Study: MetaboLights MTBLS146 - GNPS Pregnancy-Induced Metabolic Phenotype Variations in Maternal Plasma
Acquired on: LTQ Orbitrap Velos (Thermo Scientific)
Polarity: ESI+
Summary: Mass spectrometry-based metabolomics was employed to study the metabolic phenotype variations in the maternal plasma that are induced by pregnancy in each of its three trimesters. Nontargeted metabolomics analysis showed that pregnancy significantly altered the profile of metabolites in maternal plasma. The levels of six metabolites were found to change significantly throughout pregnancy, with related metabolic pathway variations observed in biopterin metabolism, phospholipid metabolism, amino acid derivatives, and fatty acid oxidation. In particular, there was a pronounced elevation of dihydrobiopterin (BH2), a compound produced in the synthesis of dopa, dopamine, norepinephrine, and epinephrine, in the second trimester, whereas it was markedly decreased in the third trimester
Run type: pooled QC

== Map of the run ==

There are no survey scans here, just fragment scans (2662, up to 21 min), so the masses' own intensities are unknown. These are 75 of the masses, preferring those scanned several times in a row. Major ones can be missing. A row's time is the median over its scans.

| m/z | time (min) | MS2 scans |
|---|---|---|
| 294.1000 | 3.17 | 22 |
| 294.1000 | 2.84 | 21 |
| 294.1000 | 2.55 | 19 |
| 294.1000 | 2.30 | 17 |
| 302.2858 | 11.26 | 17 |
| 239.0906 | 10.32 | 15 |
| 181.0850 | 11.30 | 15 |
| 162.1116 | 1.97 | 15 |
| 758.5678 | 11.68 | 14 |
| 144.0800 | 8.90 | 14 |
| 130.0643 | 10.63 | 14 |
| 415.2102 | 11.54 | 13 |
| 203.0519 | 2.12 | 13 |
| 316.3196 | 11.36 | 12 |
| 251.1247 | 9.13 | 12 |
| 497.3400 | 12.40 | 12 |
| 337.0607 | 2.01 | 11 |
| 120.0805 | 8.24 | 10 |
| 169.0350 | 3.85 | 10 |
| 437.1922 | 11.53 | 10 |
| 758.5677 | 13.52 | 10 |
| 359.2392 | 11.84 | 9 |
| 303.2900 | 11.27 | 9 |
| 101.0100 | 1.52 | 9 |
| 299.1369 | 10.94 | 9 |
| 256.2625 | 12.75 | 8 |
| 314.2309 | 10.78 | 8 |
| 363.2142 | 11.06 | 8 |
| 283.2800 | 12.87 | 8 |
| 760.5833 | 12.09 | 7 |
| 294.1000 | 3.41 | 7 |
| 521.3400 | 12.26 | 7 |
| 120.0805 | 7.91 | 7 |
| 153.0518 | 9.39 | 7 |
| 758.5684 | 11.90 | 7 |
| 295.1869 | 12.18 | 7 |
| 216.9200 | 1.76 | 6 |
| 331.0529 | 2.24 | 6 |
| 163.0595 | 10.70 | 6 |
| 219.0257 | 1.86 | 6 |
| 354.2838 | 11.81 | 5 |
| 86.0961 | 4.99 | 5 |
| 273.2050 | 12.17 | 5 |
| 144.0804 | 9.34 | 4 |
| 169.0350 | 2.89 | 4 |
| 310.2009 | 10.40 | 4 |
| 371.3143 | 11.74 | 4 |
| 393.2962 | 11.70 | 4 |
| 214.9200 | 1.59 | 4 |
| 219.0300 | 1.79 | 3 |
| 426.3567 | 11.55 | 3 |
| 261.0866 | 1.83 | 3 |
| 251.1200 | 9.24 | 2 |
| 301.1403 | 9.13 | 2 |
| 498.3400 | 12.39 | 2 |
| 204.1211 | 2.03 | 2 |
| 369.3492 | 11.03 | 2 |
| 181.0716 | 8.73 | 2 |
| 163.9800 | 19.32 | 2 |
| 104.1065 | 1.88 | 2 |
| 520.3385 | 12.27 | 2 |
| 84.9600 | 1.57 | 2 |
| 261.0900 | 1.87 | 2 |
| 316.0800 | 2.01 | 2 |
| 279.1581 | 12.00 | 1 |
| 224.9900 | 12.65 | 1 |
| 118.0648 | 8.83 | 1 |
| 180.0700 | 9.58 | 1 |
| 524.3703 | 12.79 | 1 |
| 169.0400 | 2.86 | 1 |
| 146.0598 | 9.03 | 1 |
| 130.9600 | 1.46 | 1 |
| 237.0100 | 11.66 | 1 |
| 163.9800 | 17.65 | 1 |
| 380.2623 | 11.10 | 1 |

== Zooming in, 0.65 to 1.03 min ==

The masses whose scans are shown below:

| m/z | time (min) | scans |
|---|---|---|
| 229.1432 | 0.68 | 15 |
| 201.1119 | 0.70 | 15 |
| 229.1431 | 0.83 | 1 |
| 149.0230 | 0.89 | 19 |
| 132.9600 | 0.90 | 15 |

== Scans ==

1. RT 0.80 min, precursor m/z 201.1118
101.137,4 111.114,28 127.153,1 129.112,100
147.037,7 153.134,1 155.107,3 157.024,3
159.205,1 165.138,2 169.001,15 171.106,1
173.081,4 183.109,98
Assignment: Ion formula probably C10H17O4+. This scan alone may not settle the call. Some main peaks are unassigned, so the spectrum may be mixed.

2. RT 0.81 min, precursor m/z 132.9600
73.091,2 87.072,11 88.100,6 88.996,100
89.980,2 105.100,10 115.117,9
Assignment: Likely inorganic or metal-containing ion. This scan alone may not settle the call.

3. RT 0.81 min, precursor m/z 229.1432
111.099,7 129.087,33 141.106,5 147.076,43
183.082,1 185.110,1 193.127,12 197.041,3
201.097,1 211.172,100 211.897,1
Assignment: Ion formula probably C12H21O4+. This scan alone may not settle the call. Some main peaks are unassigned, so the spectrum may be mixed.

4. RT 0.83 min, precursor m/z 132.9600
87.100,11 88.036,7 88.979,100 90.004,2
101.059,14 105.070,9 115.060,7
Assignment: Likely inorganic or metal-containing ion. This scan alone may not settle the call.

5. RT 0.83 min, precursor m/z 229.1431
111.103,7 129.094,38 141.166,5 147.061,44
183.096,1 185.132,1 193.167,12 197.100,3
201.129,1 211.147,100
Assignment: The ion is C12H21O4+. This scan alone may not settle the call. Some main peaks are unassigned, so the spectrum may be mixed.

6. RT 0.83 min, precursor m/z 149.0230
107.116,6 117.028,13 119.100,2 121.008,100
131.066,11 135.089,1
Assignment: Ion formula probably C8H5O3+. This scan alone may not settle the call. Some main peaks are unassigned, so the spectrum may be mixed.

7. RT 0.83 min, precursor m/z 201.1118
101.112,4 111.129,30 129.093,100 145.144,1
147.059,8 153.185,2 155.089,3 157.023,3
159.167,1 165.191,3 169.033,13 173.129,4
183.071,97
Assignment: Ion formula probably C10H17O4+. This scan alone may not settle the call. Some main peaks are unassigned, so the spectrum may be mixed.

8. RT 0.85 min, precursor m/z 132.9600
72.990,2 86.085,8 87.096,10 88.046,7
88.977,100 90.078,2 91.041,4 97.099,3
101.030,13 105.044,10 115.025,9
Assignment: Likely inorganic or metal-containing ion. This scan alone may not settle the call.

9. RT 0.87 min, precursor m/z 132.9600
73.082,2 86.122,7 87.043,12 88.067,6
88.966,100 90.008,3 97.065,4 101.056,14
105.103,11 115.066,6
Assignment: Likely inorganic or metal-containing ion. This scan alone may not settle the call.

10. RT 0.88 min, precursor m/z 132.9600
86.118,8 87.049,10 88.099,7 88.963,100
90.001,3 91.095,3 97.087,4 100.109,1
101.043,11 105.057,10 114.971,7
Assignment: Likely inorganic or metal-containing ion. This scan alone may not settle the call.

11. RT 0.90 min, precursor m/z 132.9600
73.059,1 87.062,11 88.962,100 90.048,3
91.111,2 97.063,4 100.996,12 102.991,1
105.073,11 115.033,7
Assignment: Likely inorganic or metal-containing ion. This scan alone may not settle the call.

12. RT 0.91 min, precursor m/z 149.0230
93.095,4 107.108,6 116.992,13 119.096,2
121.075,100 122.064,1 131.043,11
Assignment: Ion formula probably C8H5O3+. This scan alone may not settle the call. Some main peaks are unassigned, so the spectrum may be mixed.

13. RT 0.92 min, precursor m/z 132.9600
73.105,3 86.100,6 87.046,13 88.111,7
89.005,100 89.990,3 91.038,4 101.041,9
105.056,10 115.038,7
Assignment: Likely inorganic or metal-containing ion. This scan alone may not settle the call.

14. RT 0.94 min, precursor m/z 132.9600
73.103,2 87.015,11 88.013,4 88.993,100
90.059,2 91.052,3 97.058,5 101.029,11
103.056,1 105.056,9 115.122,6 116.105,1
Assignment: Likely inorganic or metal-containing ion. This scan alone may not settle the call.

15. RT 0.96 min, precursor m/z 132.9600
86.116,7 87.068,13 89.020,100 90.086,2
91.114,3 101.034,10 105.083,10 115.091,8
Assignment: Likely inorganic or metal-containing ion. This scan alone may not settle the call.

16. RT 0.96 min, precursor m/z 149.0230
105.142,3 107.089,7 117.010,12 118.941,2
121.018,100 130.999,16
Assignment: Ion formula probably C8H5O3+. This scan alone may not settle the call. Some main peaks are unassigned, so the spectrum may be mixed.

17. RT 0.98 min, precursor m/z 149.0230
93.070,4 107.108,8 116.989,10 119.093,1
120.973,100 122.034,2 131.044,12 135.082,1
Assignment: Likely inorganic or metal-containing ion. This scan alone may not settle the call.

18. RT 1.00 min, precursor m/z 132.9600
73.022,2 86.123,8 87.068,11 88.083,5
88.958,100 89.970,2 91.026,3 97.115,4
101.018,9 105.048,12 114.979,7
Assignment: Likely inorganic or metal-containing ion. This scan alone may not settle the call.

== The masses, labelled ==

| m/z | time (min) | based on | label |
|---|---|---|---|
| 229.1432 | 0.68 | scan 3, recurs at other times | tentatively C12H21O4+ (the spectrum may be mixed) (perhaps background, or a peak's tail) |
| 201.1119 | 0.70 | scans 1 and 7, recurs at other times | tentatively C10H17O4+ (the spectrum may be mixed) (perhaps background, or a peak's tail) |
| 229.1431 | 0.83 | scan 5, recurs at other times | probably C12H21O4+ (the spectrum may be mixed) (perhaps background, or a peak's tail) |
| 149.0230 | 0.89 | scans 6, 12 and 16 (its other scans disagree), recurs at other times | tentatively C8H5O3+ (the spectrum may be mixed) (perhaps background, or a peak's tail) |
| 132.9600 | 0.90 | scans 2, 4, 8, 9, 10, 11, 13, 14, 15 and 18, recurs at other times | probably an inorganic or metal-containing ion (perhaps background, or a peak's tail) |